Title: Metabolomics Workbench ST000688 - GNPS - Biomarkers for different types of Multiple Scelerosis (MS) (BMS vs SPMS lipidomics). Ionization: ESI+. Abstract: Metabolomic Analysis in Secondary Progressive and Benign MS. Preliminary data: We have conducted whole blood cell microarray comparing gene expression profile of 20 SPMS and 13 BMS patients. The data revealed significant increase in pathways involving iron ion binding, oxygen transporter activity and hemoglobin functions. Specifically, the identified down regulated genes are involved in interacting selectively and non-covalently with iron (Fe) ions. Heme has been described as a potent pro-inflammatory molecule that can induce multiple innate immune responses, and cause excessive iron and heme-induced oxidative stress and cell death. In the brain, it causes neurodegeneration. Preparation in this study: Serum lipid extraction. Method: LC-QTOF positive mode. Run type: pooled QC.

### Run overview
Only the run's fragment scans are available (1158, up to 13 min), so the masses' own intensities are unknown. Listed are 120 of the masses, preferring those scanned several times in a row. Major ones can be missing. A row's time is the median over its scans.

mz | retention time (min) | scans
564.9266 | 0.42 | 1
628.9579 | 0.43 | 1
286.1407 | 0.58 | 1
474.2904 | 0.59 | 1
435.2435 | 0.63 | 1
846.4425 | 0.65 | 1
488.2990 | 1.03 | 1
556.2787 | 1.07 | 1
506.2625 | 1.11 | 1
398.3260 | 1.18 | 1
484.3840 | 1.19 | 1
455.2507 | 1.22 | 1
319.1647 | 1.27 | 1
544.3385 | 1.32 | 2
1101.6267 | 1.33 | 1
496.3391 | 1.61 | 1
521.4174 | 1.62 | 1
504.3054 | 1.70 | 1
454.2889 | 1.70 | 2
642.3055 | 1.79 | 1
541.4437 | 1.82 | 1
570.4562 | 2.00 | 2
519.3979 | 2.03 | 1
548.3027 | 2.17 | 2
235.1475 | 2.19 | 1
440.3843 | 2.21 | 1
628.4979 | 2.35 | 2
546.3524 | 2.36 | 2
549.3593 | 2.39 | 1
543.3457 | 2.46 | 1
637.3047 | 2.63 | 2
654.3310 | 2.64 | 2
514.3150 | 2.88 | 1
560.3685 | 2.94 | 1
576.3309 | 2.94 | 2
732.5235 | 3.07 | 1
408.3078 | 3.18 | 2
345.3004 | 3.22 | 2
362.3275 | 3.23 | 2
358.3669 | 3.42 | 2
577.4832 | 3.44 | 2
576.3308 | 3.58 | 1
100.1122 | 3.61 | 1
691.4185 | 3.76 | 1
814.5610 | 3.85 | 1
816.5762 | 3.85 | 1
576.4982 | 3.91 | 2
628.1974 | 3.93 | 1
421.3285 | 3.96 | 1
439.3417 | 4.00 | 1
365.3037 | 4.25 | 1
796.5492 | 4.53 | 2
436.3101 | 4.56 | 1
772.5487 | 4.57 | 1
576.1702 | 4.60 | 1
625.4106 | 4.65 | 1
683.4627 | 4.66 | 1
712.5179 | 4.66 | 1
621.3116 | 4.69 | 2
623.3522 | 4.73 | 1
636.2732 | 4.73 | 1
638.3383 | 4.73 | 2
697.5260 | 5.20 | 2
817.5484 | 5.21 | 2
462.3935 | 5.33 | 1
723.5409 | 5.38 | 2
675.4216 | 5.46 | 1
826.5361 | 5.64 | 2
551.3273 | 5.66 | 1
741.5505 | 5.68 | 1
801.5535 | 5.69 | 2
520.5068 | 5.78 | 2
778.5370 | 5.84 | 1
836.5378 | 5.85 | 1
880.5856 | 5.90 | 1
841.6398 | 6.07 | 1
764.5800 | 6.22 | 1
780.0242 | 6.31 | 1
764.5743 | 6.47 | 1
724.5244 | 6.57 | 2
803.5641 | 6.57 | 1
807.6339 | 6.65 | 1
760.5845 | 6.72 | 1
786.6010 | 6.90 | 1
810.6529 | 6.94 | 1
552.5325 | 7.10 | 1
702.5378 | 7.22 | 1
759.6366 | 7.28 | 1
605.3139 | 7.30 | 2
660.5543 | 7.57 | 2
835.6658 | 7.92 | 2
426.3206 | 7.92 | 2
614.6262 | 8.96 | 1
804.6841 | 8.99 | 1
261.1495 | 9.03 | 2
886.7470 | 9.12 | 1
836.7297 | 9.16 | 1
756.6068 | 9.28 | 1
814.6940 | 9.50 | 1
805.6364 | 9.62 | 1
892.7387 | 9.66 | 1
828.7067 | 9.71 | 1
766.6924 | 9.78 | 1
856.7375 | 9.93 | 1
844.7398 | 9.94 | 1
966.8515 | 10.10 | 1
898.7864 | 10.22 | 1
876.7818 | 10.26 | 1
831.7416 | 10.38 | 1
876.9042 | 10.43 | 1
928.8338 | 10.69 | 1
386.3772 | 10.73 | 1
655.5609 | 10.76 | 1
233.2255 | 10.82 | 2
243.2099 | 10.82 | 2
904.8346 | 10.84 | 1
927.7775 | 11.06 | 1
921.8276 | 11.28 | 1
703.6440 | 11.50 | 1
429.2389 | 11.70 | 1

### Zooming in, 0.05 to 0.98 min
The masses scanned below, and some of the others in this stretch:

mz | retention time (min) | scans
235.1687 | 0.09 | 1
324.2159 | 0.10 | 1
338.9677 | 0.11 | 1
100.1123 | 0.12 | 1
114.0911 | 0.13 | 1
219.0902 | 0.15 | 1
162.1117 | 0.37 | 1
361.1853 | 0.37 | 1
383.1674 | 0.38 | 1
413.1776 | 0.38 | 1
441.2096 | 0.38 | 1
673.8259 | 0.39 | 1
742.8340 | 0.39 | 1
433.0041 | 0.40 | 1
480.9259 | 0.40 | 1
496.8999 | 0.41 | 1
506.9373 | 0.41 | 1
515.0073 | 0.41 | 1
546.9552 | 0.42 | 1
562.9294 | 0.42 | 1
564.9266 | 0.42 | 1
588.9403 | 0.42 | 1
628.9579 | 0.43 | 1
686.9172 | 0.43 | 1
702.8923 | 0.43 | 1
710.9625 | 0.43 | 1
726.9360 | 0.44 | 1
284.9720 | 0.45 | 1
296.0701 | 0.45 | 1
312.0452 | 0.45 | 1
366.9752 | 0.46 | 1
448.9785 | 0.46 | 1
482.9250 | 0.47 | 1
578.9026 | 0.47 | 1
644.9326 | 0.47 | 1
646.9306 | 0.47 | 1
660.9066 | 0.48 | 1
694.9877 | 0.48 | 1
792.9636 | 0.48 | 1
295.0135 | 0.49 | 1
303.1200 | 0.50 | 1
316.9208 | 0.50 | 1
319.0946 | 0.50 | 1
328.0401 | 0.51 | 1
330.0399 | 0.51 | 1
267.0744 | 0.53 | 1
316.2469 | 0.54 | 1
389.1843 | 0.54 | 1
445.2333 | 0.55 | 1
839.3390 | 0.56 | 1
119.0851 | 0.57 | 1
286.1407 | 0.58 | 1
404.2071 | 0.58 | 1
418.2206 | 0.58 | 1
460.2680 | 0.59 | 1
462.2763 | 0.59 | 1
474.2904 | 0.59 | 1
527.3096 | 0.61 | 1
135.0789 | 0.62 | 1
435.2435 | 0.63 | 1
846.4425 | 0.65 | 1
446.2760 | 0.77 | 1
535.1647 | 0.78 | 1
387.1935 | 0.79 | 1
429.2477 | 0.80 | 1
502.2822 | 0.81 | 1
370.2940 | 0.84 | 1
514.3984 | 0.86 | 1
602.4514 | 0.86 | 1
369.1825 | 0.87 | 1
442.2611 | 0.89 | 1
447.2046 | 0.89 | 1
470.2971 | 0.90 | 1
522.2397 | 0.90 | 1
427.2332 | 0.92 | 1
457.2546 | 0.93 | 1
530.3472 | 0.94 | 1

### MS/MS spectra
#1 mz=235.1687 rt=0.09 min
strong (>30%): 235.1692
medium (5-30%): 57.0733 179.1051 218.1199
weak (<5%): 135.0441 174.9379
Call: Ion C15H23O2+, likely [M+H]+ of C15H22O2; structure open.
Structure candidates for C15H22O2 [M+H]+, most likely first: 32% 3,5-Ditert-butyl-4-hydroxybenzaldehyde, CC(C)(C)c1cc(C=O)cc(C(C)(C)C)c1O; 7% 3,5-Di-tert-butylsalicylaldehyde, CC(C)(C)c1cc(C=O)c(O)c(C(C)(C)C)c1; 4% 2-methylpropyl 4-butylbenzoate, CCCCc1ccc(C(=O)OCC(C)C)cc1; 57% something else
Annotated peaks: 135.0441 = C8H7O2+; 179.1051 = C11H15O2+ loss of C4H8; 235.1692 = C15H23O2+ (precursor)

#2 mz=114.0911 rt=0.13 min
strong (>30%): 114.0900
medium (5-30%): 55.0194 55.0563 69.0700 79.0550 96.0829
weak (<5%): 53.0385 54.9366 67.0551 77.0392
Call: Ion formula probably C6H12NO+. This spectrum alone may not be enough to confirm it.

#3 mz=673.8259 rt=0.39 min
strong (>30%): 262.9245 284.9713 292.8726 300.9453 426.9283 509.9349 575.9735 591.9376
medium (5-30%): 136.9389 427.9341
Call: Likely inorganic or metal-containing ion.

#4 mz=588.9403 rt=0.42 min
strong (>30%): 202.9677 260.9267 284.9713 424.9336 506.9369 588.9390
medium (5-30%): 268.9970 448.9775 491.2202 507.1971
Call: Likely inorganic or metal-containing ion.

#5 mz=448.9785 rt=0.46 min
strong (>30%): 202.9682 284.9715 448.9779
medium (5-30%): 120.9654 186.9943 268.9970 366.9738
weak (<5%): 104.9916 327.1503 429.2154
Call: Likely inorganic or metal-containing ion.

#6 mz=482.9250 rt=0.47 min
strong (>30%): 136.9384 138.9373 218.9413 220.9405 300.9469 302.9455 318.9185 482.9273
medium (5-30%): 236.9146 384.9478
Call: Likely inorganic or metal-containing ion.

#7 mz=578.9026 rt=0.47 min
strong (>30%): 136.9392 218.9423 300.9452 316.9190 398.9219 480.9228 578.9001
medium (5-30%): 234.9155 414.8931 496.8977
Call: Likely inorganic or metal-containing ion.

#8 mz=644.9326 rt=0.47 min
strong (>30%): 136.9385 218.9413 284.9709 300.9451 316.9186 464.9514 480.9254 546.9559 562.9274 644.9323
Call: Likely inorganic or metal-containing ion.

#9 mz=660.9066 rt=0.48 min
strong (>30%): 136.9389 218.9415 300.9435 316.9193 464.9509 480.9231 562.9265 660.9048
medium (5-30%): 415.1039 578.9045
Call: Likely inorganic or metal-containing ion.

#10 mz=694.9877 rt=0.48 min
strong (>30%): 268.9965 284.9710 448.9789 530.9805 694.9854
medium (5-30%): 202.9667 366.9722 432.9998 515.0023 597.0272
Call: Probably not a sample metabolite as such: salt cluster ion, C14H24O18PNa8+.

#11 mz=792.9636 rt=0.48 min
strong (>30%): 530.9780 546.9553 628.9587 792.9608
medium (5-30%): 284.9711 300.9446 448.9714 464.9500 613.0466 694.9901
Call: Probably not a sample metabolite as such: salt cluster ion, C16H27O20PNa8K+.

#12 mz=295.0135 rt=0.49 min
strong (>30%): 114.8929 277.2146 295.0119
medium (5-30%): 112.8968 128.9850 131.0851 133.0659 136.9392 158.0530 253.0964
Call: Likely inorganic or metal-containing ion. A better scan would help confirm this.

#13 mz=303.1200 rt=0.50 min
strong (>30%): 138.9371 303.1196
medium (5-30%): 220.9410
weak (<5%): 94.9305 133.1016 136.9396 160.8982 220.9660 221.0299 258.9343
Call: The ion is C15H20NaO5+. Another ion of the same compound would help confirm this.

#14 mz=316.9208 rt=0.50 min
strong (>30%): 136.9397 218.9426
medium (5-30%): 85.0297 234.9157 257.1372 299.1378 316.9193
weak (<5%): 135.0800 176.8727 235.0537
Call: Probably not a sample metabolite as such: salt cluster ion, C4H9O8PNaK2+.

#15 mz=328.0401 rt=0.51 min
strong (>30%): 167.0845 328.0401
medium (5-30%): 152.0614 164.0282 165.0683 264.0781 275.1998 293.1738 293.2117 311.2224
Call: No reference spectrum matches. Formula candidates: C14H15ClNO4S+, score 0.10.

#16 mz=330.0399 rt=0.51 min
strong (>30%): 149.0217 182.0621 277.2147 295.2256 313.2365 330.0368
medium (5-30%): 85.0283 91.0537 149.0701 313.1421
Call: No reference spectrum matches. No formula scored well. By mass alone: 91.0537 C7H7+, 85.0283 C4H5O2+. Commonly read as 91.0537 (benzyl or tropylium), though other structures fit.

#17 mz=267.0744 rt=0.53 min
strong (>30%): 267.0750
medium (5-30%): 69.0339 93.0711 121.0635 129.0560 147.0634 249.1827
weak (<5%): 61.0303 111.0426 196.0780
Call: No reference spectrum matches. No formula scored well.

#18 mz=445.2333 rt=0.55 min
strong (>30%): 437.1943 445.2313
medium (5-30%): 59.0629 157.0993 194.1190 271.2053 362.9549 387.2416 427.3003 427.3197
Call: The ion is C24H33N2O6+. Another ion of the same compound would help confirm this.

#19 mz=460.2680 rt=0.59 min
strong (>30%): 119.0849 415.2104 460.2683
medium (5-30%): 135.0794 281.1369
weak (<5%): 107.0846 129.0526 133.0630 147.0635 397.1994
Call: Ion formula probably C26H38NO6+.
Annotated peaks: 119.0849 = C9H11+; 135.0794 = C9H11O+; 281.1369 = C15H21O5+; 415.2104 = C24H31O6+ loss of C2H7N; 460.2683 = C26H38NO6+ (precursor)

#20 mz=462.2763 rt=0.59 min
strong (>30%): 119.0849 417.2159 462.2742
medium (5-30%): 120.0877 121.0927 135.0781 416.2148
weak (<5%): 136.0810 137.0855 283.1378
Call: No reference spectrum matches. No formula scored well. Losses from the precursor: C2H7N to 417.2159. By mass alone: 119.0849 C9H11+.

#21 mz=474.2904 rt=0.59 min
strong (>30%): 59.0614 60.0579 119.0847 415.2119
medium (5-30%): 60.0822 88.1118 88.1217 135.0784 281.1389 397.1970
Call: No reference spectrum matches. No formula scored well. By mass alone: 88.1118 C5H14N+, 59.0614 C2H7N2+.

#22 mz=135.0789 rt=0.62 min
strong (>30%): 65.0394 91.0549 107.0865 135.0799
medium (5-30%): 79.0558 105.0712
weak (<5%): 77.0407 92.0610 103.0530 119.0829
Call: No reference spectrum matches. No formula scored well. By mass alone: 91.0549 C7H7+, 65.0394 C5H5+. Commonly read as 91.0549 (benzyl or tropylium), though other structures fit.

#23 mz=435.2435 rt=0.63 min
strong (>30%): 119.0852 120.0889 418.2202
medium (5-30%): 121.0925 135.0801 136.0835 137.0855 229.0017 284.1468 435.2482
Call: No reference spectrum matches. Formula candidates: C18H35N4O8+, score 0.37. By mass alone: 119.0852 C9H11+.

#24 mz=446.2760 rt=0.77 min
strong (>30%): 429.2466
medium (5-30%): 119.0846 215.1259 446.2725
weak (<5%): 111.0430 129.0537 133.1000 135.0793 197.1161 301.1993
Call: Tentatively CC1(C)COC(=O)CCCCC(=O)OCC(C)(C)COC(=O)CCCCC(=O)OC1 (C22H36O8, [M+NH4]+).
Structure candidates for C22H36O8 [M+NH4]+, most likely first: 68% CC1(C)COC(=O)CCCCC(=O)OCC(C)(C)COC(=O)CCCCC(=O)OC1; 32% something else
Annotated peaks: 119.0846 = C9H11+; 129.0537 = C6H9O3+; 215.1259 = C11H19O4+; 429.2466 = C22H37O8+ loss of NH3; 446.2725 = C22H40NO8+ (precursor)

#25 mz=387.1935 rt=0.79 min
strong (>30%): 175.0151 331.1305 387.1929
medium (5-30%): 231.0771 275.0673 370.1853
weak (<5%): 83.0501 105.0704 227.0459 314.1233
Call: Ion formula probably C21H27N2O5+. A better scan would help confirm this.
Annotated peaks: 231.0771 = C12H11N2O3+; 275.0673 = C13H11N2O5+; 331.1305 = C17H19N2O5+ loss of C4H8; 387.1929 = C21H27N2O5+ (precursor)

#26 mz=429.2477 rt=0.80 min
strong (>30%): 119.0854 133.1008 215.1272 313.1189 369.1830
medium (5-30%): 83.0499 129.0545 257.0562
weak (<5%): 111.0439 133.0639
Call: Elutes with scan 24, and together they fit one molecule, C22H36O8, as [M+NH4]+ there and [M+H]+ here. From this scan alone: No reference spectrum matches. No formula scored well. By mass alone: 133.1008 C10H13+, 119.0854 C9H11+, 83.0499 C5H7O+.

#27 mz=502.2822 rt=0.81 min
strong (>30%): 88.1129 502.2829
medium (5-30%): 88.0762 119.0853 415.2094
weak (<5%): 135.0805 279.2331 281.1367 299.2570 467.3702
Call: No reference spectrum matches. Formula candidates: C28H40NO7+, score 0.16. By mass alone: 119.0853 C9H11+, 88.1129 C5H14N+, 88.0762 C4H10NO+.

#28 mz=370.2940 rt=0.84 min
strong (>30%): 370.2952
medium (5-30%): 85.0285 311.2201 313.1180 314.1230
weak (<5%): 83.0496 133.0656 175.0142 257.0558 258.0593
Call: The ion is C21H40NO4+.

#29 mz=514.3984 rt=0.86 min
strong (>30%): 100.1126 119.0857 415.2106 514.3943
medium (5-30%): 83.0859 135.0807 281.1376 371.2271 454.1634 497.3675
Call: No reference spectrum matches. No formula scored well. By mass alone: 135.0807 C9H11O+, 119.0857 C9H11+, 100.1126 C6H14N+, 83.0859 C6H11+.

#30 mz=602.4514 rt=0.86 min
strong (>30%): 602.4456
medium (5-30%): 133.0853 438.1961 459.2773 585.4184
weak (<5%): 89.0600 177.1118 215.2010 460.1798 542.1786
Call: Ion formula probably C29H64NO11+. A better scan would help confirm this.
Structure candidates for C29H60O11 [M+NH4]+, most likely first: 25% CCCCCCCCCOCCOCCOCCOCCOCCOCCOCCOCCOCCOCCO; 75% something else
Annotated peaks: 89.0600 = C4H9O2+; 133.0853 = C6H13O3+; 177.1118 = C8H17O4+; 215.2010 = C13H27O2+; 459.2773 = C20H43O11+; 585.4184 = C29H61O11+ loss of NH3; 602.4456 = C29H64NO11+ (precursor)

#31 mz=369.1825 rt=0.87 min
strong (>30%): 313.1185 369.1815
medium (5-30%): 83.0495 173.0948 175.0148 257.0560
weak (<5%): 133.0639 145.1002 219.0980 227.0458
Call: Ion formula probably C21H25N2O4+.
Annotated peaks: 83.0495 = C5H7O+; 133.0639 = C9H9O+; 173.0948 = C12H13O+; 257.0560 = C13H9N2O4+; 313.1185 = C17H17N2O4+ loss of C4H8; 369.1815 = C21H25N2O4+ (precursor)

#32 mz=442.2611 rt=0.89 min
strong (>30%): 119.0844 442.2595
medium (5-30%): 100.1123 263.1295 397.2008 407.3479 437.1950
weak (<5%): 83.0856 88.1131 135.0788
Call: Ion formula probably C26H36NO5+.
Annotated peaks: 83.0856 = C6H11+; 88.1131 = C5H14N+; 100.1123 = C6H14N+; 119.0844 = C9H11+; 263.1295 = C18H17NO+•; 397.2008 = C24H29O5+ loss of C2H7N; 442.2595 = C26H36NO5+ (precursor)

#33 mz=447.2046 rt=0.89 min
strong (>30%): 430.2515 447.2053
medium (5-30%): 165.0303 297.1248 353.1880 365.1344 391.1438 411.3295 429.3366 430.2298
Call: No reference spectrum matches. No formula scored well. Losses from the precursor: C4H8 to 391.1438.

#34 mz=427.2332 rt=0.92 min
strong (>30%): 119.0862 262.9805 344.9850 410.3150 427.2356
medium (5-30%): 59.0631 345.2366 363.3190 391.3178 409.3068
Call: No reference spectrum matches. No formula scored well. By mass alone: 119.0862 C9H11+.

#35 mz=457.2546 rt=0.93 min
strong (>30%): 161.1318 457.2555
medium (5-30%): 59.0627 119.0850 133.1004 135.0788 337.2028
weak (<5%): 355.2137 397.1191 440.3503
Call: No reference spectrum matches. No formula scored well. By mass alone: 161.1318 C12H17+, 119.0850 C9H11+.

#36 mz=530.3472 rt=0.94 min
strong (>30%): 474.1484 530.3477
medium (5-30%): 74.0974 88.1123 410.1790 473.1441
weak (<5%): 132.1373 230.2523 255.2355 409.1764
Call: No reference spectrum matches. No formula scored well. By mass alone: 132.1373 C7H18NO+, 88.1123 C5H14N+, 74.0974 C4H12N+.

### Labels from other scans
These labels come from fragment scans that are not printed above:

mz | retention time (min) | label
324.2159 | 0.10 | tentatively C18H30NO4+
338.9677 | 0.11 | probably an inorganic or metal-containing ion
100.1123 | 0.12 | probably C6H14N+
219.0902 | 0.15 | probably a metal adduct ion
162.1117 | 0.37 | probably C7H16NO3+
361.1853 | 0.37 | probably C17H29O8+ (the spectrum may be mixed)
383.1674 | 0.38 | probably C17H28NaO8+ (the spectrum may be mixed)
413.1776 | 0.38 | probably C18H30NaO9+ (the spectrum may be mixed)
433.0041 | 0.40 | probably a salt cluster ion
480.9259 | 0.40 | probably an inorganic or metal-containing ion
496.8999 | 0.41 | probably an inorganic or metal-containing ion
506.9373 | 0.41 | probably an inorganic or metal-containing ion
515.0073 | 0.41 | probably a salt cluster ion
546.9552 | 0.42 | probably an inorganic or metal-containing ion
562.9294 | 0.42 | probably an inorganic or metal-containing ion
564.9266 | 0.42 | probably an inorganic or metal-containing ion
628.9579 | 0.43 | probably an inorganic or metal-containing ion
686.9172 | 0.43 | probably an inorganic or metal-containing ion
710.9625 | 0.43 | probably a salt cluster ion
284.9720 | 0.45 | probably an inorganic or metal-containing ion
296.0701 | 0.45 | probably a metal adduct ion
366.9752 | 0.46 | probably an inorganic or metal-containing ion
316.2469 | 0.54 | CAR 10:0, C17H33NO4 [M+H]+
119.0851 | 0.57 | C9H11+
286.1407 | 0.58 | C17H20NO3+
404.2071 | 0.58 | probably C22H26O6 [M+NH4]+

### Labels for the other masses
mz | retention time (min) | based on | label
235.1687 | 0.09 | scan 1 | probably C15H22O2 [M+H]+
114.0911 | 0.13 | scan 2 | tentatively C6H12NO+
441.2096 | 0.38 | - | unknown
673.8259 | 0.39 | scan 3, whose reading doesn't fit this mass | unknown
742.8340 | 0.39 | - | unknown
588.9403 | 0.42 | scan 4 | probably an inorganic or metal-containing ion
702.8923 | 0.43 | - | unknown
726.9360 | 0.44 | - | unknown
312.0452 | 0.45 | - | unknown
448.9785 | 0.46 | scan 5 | probably an inorganic or metal-containing ion
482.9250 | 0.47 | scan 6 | probably an inorganic or metal-containing ion
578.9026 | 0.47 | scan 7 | probably an inorganic or metal-containing ion
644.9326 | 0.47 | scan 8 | probably an inorganic or metal-containing ion
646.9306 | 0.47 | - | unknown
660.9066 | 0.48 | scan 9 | probably an inorganic or metal-containing ion
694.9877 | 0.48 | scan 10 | probably a salt cluster ion
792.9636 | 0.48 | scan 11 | probably a salt cluster ion
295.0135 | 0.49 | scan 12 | probably an inorganic or metal-containing ion
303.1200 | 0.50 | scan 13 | probably C15H20NaO5+
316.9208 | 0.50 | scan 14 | probably a salt cluster ion
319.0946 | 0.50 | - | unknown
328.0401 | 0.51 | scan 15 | unknown
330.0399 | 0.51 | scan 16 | unknown
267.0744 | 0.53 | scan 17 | unknown
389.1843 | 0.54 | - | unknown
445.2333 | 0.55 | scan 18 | probably C24H33N2O6+
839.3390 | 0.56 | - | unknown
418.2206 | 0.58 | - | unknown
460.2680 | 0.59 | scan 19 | tentatively C26H38NO6+
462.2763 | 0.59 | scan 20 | unknown
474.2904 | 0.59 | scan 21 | unknown
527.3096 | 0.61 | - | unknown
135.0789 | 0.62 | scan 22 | unknown
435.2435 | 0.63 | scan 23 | unknown
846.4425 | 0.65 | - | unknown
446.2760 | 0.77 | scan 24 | tentatively CC1(C)COC(=O)CCCCC(=O)OCC(C)(C)COC(=O)CCCCC(=O)OC1, C22H36O8 [M+NH4]+, usually a lab contaminant
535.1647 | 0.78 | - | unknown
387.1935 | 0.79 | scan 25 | tentatively C21H27N2O5+
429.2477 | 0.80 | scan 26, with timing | probably [M+H]+ of the molecule that gives 446.2760 (C22H36O8), usually a lab contaminant
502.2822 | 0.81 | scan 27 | unknown
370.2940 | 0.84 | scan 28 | probably C21H40NO4+
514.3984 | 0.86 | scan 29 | unknown
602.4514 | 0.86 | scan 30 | tentatively C29H64NO11+
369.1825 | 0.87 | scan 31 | tentatively C21H25N2O4+
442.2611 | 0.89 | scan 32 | tentatively C26H36NO5+
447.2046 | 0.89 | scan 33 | unknown
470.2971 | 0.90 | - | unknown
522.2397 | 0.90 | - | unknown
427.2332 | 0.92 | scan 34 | unknown
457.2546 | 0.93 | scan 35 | unknown
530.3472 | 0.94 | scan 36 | unknown

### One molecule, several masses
- At 0.77 min, 2 masses probably come from one molecule, tentatively CC1(C)COC(=O)CCCCC(=O)OCC(C)(C)COC(=O)CCCCC(=O)OC1 (C22H36O8), usually a lab contaminant: 446.2760 [M+NH4]+ and 429.2477 [M+H]+.